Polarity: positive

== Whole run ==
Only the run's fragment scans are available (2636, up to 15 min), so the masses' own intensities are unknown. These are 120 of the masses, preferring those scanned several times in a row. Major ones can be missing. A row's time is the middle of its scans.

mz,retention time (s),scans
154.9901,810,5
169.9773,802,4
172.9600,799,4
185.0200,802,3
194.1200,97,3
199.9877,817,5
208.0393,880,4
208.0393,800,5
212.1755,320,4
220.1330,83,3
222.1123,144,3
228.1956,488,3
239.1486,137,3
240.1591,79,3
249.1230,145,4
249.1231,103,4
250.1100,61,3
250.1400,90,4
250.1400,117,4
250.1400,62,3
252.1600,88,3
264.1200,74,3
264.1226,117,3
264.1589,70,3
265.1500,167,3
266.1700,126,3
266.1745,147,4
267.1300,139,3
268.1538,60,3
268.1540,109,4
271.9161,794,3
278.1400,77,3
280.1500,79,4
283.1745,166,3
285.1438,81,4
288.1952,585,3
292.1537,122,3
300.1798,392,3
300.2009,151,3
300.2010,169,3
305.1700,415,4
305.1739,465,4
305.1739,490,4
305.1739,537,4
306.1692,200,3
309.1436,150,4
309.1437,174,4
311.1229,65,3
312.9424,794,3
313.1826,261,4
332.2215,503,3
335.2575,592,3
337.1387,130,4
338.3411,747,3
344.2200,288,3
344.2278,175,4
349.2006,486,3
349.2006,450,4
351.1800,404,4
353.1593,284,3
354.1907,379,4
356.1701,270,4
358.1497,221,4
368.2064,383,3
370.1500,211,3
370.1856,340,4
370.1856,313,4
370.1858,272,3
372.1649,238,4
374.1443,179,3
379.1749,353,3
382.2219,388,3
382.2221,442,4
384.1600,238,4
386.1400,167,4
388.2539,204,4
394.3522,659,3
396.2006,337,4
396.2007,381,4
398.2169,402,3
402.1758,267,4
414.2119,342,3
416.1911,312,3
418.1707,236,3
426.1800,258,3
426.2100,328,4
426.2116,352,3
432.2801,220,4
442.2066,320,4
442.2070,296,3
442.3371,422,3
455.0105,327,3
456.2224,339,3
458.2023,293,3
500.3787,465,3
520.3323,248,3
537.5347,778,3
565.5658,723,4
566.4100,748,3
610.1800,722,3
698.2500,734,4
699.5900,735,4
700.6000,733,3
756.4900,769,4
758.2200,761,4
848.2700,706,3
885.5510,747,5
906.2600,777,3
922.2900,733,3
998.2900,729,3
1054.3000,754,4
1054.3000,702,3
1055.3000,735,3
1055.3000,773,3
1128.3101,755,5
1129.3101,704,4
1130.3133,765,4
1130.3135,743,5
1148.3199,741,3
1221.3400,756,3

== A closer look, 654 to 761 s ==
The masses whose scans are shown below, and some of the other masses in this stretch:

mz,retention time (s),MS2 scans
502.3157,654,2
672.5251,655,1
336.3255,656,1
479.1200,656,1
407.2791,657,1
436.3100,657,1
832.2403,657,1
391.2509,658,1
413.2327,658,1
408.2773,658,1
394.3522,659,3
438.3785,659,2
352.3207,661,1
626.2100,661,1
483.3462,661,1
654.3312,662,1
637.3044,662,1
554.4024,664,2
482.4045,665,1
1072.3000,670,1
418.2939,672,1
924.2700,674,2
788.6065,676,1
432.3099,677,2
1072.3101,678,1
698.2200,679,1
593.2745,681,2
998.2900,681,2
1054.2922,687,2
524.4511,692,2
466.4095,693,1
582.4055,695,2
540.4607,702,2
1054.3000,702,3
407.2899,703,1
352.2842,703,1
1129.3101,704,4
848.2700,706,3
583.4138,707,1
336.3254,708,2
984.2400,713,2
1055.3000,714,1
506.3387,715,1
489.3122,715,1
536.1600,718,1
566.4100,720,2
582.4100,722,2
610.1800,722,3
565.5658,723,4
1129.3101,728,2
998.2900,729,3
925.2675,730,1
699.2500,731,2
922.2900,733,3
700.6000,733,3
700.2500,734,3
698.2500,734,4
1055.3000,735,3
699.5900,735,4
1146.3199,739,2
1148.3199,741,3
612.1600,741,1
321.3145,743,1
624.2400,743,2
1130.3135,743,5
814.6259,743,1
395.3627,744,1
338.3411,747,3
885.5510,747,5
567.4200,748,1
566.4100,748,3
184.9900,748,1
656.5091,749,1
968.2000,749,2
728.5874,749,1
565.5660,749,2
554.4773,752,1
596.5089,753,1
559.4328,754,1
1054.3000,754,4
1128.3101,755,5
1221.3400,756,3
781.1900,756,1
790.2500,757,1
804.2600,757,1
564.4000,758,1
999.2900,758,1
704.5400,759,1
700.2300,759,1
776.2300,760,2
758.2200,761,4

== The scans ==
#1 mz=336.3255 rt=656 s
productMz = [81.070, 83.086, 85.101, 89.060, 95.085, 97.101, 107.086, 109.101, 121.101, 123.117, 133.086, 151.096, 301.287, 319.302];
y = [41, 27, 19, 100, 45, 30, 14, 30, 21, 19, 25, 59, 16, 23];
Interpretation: Tentative composition C22H42NO+.
Peak formulas, by exact mass:
- 301.287 = C22H37+ (loss of H2O + NH3)
- 123.117 = C9H15+
- 109.101 = C8H13+
- 107.086 = C8H11+
- 97.101 = C7H13+
- 95.085 = C7H11+
- 85.101 = C6H13+
- 83.086 = C6H11+
- 81.070 = C6H9+

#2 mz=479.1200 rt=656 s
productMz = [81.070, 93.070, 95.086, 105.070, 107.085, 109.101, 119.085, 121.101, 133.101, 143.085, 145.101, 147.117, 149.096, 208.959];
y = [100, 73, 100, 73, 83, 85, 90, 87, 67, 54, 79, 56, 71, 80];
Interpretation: Low-mass fragments fit 149.096 C10H13O+, 147.117 C11H15+, 143.085 C11H11+, 119.085 C9H11+, 109.101 C8H13+, 107.085 C8H11+, 105.070 C8H9+, 95.086 C7H11+, 93.070 C7H9+, 81.070 C6H9+. Tentative formulas, best first: C13H28N4O11PS+, score 0.43.

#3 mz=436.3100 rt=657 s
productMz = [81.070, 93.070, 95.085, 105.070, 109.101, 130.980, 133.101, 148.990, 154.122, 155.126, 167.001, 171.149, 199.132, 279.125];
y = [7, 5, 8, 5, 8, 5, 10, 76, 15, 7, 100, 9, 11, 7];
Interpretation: Tentative composition C22H46NO5S+. This scan alone may not settle the call.
Peak formulas, by exact mass:
- 279.125 = C12H23O5S+
- 199.132 = C11H19O3+
- 167.001 = C4H7O5S+
- 154.122 = C9H16NO+
- 148.990 = C4H5O4S+
- 130.980 = C4H3O3S+
- 109.101 = C8H13+
- 105.070 = C8H9+
- 95.085 = C7H11+
- 93.070 = C7H9+
- 81.070 = C6H9+

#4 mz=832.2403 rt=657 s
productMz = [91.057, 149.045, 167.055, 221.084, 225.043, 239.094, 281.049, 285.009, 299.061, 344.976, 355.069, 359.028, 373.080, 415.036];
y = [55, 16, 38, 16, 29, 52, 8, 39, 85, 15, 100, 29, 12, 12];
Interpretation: Reads as siloxane background ion.

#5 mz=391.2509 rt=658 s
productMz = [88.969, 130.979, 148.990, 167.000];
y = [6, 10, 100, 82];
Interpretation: Ion C20H39O5S+, likely [M+H]+ of C20H38O5S; structure open.
Chance of each structure for C20H38O5S [M+H]+:
- CCCCC(CC)COC(=O)CS(=O)CC(=O)OCC(CC)CCCC (in silico) (0.13)
- bis(2-ethylhexyl) 2-hydroxysulfanylbutanedioate, CCCCC(CC)COC(=O)CC(SO)C(=O)OCC(CC)CCCC (0.04)
- something else (0.83)
Peak formulas, by exact mass:
- 167.000 = C4H7O5S+
- 148.990 = C4H5O4S+
- 130.979 = C4H3O3S+
- 88.969 = C2HO2S+

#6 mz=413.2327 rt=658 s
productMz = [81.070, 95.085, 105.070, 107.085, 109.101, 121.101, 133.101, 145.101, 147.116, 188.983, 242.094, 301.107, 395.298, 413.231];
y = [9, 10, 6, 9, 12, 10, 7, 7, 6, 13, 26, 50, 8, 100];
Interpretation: Appears at about the same time as scan 5, and the two masses fit one molecule, C20H38O5S, as [M+H]+ there and [M+Na]+ here. The ion is then C20H38NaO5S+.
Peak formulas, by exact mass:
- 413.231 = precursor
- 301.107 = C12H22NaO5S+
- 188.983 = C4H6NaO5S+
- 147.116 = C11H15+
- 109.101 = C8H13+
- 107.085 = C8H11+
- 105.070 = C8H9+
- 95.085 = C7H11+
- 81.070 = C6H9+

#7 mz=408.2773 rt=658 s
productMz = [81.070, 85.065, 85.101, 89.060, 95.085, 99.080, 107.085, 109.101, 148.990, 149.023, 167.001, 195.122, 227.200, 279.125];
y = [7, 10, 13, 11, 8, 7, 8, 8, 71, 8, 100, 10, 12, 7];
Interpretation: Elutes with scan 5, and the two masses fit one molecule, C20H38O5S, as [M+H]+ there and [M+NH4]+ here. The ion is then C20H42NO5S+.
Peak formulas, by exact mass:
- 279.125 = C12H23O5S+
- 227.200 = C14H27O2+
- 195.122 = C8H19O5+
- 167.001 = C4H7O5S+
- 148.990 = C4H5O4S+
- 109.101 = C8H13+
- 107.085 = C8H11+
- 99.080 = C6H11O+
- 95.085 = C7H11+
- 85.101 = C6H13+
- 85.065 = C5H9O+
- 81.070 = C6H9+

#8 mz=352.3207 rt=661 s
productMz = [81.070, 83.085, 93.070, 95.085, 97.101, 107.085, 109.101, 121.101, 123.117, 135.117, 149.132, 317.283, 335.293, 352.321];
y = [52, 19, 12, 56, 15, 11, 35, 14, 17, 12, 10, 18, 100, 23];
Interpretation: Ion C22H42NO2+, likely [M+NH4]+ of C22H38O2; structure open.
Peak formulas, by exact mass:
- 352.321 = precursor
- 335.293 = C22H39O2+ (loss of NH3)
- 317.283 = C22H37O+ (loss of H2O + NH3)
- 149.132 = C11H17+
- 135.117 = C10H15+
- 123.117 = C9H15+
- 109.101 = C8H13+
- 107.085 = C8H11+
- 97.101 = C7H13+
- 95.085 = C7H11+
- 93.070 = C7H9+
- 83.085 = C6H11+
- 81.070 = C6H9+

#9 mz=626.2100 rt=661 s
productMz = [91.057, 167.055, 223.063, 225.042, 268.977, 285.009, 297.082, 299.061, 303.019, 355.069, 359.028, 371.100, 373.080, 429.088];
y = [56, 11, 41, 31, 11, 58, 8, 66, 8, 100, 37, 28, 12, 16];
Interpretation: Reads as siloxane background ion.

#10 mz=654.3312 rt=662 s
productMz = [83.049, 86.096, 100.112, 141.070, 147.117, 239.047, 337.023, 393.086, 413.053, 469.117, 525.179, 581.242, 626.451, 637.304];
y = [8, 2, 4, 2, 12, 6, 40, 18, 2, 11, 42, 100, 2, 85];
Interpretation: [M+NH4]+ of C33H50O8P2; best candidate, uncertain: CC(C)(C)c1ccc(OP2(=O)OCC3(CO2)COP(=O)(Oc2ccc(C(C)(C)C)cc2C(C)(C)C)OC3)c(C(C)(C)C)c1. Likely class: Organic phosphoric acids and derivatives.
Chance of each structure for C33H50O8P2 [M+NH4]+:
- CC(C)(C)c1ccc(OP2(=O)OCC3(CO2)COP(=O)(Oc2ccc(C(C)(C)C)cc2C(C)(C)C)OC3)c(C(C)(C)C)c1 (0.66)
- something else (0.34)
Peak formulas, by exact mass:
- 637.304 = C33H51O8P2+ (loss of NH3)
- 581.242 = C29H43O8P2+ (loss of C4H11N)
- 525.179 = C25H35O8P2+
- 469.117 = C21H27O8P2+
- 393.086 = C15H23O8P2+
- 337.023 = C11H15O8P2+
- 239.047 = C11H12O4P+
- 147.117 = C11H15+
- 83.049 = C5H7O+

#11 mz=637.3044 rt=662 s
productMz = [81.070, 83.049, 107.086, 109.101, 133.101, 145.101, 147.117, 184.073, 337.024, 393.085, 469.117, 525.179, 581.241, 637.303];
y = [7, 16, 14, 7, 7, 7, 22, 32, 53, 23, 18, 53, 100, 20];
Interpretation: Appears at about the same time as scan 10, and the two masses fit one molecule, C33H50O8P2, as [M+NH4]+ there and [M+H]+ here. From this scan alone: Neutral losses: C4H8 to 581.241. Low-mass fragments fit 147.117 C11H15+, 109.101 C8H13+, 107.086 C8H11+, 83.049 C5H7O+, 81.070 C6H9+. Tentative formulas, best first: C28H46N4NaO11+, score 0.18.

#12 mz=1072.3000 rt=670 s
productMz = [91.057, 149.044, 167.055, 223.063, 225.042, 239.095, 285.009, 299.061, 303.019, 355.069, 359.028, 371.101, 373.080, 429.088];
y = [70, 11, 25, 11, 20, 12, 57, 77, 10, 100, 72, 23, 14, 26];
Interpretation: Reads as siloxane background ion.

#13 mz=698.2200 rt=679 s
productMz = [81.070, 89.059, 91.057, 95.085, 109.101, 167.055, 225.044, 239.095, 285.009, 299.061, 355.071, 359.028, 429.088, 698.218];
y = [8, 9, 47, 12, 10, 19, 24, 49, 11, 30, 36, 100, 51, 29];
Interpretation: Reads as siloxane background ion.

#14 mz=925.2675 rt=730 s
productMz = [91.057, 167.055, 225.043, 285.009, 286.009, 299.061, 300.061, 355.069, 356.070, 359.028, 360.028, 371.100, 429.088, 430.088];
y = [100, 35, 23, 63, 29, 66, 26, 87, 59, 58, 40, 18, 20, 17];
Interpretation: Reads as siloxane background ion.

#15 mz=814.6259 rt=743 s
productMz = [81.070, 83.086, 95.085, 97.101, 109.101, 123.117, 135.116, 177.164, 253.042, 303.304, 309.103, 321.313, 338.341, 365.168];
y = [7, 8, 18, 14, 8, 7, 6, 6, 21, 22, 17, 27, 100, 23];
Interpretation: Low-mass fragments fit 135.116 C10H15+, 123.117 C9H15+, 109.101 C8H13+, 97.101 C7H13+, 95.085 C7H11+, 83.086 C6H11+, 81.070 C6H9+.

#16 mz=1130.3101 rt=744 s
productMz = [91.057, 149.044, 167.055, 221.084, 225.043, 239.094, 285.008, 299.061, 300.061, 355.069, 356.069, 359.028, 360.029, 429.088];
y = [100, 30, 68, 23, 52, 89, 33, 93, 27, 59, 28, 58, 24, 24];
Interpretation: Reads as siloxane background ion.

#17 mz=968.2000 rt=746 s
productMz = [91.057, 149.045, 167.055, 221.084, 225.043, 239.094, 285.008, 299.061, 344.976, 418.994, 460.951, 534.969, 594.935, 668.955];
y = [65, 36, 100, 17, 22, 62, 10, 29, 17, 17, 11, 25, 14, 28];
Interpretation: Reads as siloxane background ion.

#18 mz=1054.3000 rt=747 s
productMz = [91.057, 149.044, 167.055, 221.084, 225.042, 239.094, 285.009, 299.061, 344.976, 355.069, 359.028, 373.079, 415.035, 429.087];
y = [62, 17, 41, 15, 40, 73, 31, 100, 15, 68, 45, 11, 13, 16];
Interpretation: Reads as siloxane background ion.

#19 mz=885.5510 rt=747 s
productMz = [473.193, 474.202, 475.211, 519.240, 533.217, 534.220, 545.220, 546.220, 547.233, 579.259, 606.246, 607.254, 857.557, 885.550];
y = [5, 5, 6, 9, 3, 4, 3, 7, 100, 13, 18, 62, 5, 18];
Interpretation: [M+H]+ of C55H72N4O6; a weak lead is Pheophytin-b, C=Cc1c(C)c2cc3nc(c4c5[nH]c(cc6nc(cc1[nH]2)C(C=O)=C6CC)c(C)c5C(=O)C4C(=O)OC)C(CCC(=O)OCC=C(C)CCCC(C)CCCC(C)CCCC(C)C)C3C or something close to it. Likely class: Tetrapyrroles and derivatives.
Peak formulas, by exact mass:
- 885.550 = precursor
- 857.557 = C54H73N4O5+ (loss of CO)
- 607.254 = C35H35N4O6+
- 606.246 = C35H34N4O6+•
- 579.259 = C34H35N4O5+
- 547.233 = C33H31N4O4+
- 474.202 = C27H28N3O5+

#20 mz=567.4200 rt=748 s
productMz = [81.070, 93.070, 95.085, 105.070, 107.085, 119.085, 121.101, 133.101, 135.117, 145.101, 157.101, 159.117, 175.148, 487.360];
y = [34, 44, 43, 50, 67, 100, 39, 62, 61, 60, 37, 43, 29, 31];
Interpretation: Ion C40H55O2+, likely [M+H]+ of C40H54O2; structure open. Likely class: Prenol lipids.
Chance of each structure for C40H54O2 [M+H]+:
- Diatoxanthin, CC(C#CC1=C(C)CC(O)CC1(C)C)=CC=CC(C)=CC=CC=C(C)C=CC=C(C)C=CC1=C(C)CC(O)CC1(C)C (0.11)
- something else (0.89)
Peak formulas, by exact mass:
- 175.148 = C13H19+
- 159.117 = C12H15+
- 157.101 = C12H13+
- 135.117 = C10H15+
- 119.085 = C9H11+
- 107.085 = C8H11+
- 105.070 = C8H9+
- 95.085 = C7H11+
- 93.070 = C7H9+
- 81.070 = C6H9+

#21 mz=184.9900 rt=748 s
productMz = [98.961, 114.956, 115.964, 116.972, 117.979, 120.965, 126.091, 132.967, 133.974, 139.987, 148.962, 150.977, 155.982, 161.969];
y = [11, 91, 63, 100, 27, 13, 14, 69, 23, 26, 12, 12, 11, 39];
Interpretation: Reads as inorganic or metal-containing ion.

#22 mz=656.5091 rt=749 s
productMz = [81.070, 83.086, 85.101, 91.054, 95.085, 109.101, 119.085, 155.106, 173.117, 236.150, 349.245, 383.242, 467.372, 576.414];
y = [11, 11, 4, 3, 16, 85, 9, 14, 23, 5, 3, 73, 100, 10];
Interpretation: Tentative composition C37H70NO8+.
Peak formulas, by exact mass:
- 467.372 = C28H51O5+
- 383.242 = C21H35O6+
- 173.117 = C9H17O3+
- 155.106 = C9H15O2+
- 119.085 = C9H11+
- 109.101 = C8H13+
- 95.085 = C7H11+
- 83.086 = C6H11+
- 81.070 = C6H9+

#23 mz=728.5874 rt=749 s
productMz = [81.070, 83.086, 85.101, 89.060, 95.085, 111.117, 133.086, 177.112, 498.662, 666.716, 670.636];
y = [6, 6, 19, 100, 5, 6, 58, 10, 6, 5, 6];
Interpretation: [M+NH4]+ of C38H78O11; a weak lead is CCCCCCCCCCCCCCCCCCOCCOCCOCCOCCOCCOCCOCCOCCOCCOCCO or something close to it. Likely class: Organooxygen compounds.
Peak formulas, by exact mass:
- 111.117 = C8H15+
- 95.085 = C7H11+
- 85.101 = C6H13+
- 83.086 = C6H11+
- 81.070 = C6H9+

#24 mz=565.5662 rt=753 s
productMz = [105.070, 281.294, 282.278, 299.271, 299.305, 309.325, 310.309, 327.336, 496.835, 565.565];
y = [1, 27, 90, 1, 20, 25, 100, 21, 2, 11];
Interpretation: Likely N-[2-(hexadecanoylamino)ethyl]octadecanamide, CCCCCCCCCCCCCCCCCC(=O)NCCNC(=O)CCCCCCCCCCCCCCC or a close isomer (C36H72N2O2, [M+H]+). Likely class: Fatty Acyls.
Peak formulas, by exact mass:
- 565.565 = precursor
- 327.336 = C20H43N2O+
- 310.309 = C20H40NO+
- 309.325 = C20H41N2+
- 299.305 = C18H39N2O+
- 282.278 = C18H36NO+
- 281.294 = C18H37N2+

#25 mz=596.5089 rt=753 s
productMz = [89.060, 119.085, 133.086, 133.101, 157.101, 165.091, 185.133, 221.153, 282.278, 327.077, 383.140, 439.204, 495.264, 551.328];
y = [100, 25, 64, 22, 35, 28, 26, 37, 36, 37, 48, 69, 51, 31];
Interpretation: Composition C32H70NO8+; not identified further. This scan alone may not settle the call.
Peak formulas, by exact mass:
- 282.278 = C18H36NO+
- 221.153 = C14H21O2+
- 185.133 = C14H17+
- 165.091 = C10H13O2+
- 157.101 = C12H13+
- 119.085 = C9H11+

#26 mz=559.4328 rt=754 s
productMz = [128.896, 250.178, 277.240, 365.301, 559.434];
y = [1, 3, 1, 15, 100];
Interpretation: Tentative composition C33H60NaO5+.
Peak formulas, by exact mass:
- 559.434 = precursor
- 365.301 = C21H42NaO3+

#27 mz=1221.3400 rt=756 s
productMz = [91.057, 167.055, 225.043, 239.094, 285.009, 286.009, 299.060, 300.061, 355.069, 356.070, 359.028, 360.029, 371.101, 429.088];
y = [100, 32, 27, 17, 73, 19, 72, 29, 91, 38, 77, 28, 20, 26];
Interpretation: Reads as siloxane background ion.

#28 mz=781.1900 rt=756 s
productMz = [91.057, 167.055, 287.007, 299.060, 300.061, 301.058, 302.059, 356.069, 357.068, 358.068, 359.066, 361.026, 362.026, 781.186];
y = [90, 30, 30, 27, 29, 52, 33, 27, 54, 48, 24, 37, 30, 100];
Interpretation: Not annotated.

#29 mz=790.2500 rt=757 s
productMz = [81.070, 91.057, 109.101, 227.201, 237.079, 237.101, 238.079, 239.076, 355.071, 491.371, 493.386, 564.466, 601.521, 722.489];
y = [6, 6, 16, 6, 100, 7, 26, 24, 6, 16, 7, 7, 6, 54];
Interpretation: Reads as siloxane background ion. This scan alone may not settle the call.

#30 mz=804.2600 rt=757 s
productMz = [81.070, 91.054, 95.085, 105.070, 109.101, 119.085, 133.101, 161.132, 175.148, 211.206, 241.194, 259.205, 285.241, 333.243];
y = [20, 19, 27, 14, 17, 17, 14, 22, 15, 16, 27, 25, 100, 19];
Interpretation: Low-mass fragments fit 161.132 C12H17+, 119.085 C9H11+, 109.101 C8H13+, 105.070 C8H9+, 95.085 C7H11+, 91.054 C7H7+, 81.070 C6H9+. Commonly read as 91.054 (benzyl or tropylium), though other structures fit.

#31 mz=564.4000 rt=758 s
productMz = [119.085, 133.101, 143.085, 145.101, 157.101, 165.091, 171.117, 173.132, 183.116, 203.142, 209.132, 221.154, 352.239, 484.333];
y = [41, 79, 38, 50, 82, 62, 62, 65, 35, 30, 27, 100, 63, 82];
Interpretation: Low-mass fragments fit 173.132 C13H17+, 171.117 C13H15+, 165.091 C10H13O2+, 157.101 C12H13+, 143.085 C11H11+, 119.085 C9H11+.

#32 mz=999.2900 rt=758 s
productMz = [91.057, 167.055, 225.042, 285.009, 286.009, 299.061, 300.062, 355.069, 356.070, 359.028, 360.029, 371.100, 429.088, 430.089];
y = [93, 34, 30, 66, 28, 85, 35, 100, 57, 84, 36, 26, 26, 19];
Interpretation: Reads as siloxane background ion.

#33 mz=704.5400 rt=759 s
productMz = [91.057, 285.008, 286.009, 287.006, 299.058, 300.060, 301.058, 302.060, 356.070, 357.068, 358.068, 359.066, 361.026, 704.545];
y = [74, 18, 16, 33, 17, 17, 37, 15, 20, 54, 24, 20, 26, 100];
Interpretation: Unassigned.

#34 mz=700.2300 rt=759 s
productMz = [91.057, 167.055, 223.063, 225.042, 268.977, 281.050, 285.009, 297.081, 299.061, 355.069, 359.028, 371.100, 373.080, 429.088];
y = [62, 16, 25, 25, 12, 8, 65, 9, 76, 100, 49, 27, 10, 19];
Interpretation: Reads as siloxane background ion.

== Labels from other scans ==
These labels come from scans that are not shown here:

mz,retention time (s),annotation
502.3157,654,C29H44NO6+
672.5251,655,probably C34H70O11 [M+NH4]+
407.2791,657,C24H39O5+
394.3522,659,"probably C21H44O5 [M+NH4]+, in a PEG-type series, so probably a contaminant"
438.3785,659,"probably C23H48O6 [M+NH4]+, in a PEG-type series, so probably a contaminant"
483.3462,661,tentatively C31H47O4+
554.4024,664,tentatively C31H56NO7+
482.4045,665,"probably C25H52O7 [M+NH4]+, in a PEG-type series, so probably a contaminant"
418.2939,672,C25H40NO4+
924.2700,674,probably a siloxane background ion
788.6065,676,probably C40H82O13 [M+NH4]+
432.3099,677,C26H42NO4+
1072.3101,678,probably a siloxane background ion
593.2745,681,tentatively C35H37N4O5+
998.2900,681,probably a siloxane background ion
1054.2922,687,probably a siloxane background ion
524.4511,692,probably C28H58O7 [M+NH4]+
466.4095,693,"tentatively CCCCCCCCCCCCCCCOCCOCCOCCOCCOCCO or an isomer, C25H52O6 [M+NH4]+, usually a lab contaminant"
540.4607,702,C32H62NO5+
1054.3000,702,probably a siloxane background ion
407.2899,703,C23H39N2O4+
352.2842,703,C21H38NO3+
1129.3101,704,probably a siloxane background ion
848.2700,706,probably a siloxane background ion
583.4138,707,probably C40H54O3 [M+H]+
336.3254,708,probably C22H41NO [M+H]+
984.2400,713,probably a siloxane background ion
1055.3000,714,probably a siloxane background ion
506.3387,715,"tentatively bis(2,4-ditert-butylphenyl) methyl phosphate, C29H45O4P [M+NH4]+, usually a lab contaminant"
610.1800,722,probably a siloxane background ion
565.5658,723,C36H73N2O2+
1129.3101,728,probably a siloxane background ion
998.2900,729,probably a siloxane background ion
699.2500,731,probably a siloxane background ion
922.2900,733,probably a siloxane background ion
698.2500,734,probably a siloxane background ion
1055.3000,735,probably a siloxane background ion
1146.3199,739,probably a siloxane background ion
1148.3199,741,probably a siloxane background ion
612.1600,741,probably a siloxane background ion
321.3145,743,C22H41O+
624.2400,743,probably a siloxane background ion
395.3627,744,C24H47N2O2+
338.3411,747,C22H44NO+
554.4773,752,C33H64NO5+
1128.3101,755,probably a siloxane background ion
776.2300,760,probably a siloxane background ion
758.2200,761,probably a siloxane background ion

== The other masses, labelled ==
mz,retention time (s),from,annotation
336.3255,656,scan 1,tentatively C22H42NO+
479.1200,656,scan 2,not assigned
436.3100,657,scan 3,tentatively C22H46NO5S+
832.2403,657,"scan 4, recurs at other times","probably a siloxane background ion (perhaps background, or a peak's tail)"
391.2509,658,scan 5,probably C20H38O5S [M+H]+
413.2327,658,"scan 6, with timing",probably [M+Na]+ of the molecule that gives 391.2509 (C20H38O5S)
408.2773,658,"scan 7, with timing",probably [M+NH4]+ of the molecule that gives 391.2509 (C20H38O5S)
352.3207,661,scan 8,probably C22H38O2 [M+NH4]+
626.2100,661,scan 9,probably a siloxane background ion
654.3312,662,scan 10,"tentatively CC(C)(C)c1ccc(OP2(=O)OCC3(CO2)COP(=O)(Oc2ccc(C(C)(C)C)cc2C(C)(C)C)OC3)c(C(C)(C)C)c1, C33H50O8P2 [M+NH4]+, usually a lab contaminant"
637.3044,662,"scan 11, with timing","probably [M+H]+ of the molecule that gives 654.3312 (C33H50O8P2), usually a lab contaminant"
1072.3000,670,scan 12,probably a siloxane background ion
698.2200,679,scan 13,probably a siloxane background ion
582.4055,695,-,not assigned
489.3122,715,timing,"probably [M+H]+ of the molecule that gives 506.3387 (tentatively bis(2,4-ditert-butylphenyl) methyl phosphate), usually a lab contaminant"
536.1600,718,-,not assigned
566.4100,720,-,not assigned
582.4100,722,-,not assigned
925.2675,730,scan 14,probably a siloxane background ion
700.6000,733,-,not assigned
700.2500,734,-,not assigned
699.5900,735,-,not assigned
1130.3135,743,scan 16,probably a siloxane background ion
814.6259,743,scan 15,not assigned
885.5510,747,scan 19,"tentatively Pheophytin-b or an isomer, C55H72N4O6 [M+H]+"
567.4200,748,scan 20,probably C40H54O2 [M+H]+
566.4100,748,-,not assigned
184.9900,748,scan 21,probably an inorganic or metal-containing ion
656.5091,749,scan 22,tentatively C37H70NO8+
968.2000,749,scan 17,probably a siloxane background ion
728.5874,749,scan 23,"tentatively CCCCCCCCCCCCCCCCCCOCCOCCOCCOCCOCCOCCOCCOCCOCCOCCO or an isomer, C38H78O11 [M+NH4]+, usually a lab contaminant"
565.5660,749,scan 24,"likely N-[2-(hexadecanoylamino)ethyl]octadecanamide or an isomer, C36H72N2O2 [M+H]+, usually a lab contaminant"
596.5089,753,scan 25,probably C32H70NO8+
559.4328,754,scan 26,tentatively C33H60NaO5+
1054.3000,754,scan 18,probably a siloxane background ion
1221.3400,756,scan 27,probably a siloxane background ion
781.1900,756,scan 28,not assigned
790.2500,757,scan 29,probably a siloxane background ion
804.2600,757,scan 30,not assigned
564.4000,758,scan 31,not assigned
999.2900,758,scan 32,probably a siloxane background ion
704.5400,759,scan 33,not assigned
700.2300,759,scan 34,probably a siloxane background ion

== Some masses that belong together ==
- At 658 s, 3 masses probably come from one molecule, C20H38O5S: 391.2509 [M+H]+, 413.2327 [M+Na]+ and 408.2773 [M+NH4]+.
- At 662 s, 2 masses probably come from one molecule, tentatively CC(C)(C)c1ccc(OP2(=O)OCC3(CO2)COP(=O)(Oc2ccc(C(C)(C)C)cc2C(C)(C)C)OC3)c(C(C)(C)C)c1 (C33H50O8P2), usually a lab contaminant: 654.3312 [M+NH4]+ and 637.3044 [M+H]+.
- At 715 s, 2 masses probably come from one molecule, tentatively bis(2,4-ditert-butylphenyl) methyl phosphate (C29H45O4P), usually a lab contaminant: 506.3387 [M+NH4]+ and 489.3122 [M+H]+.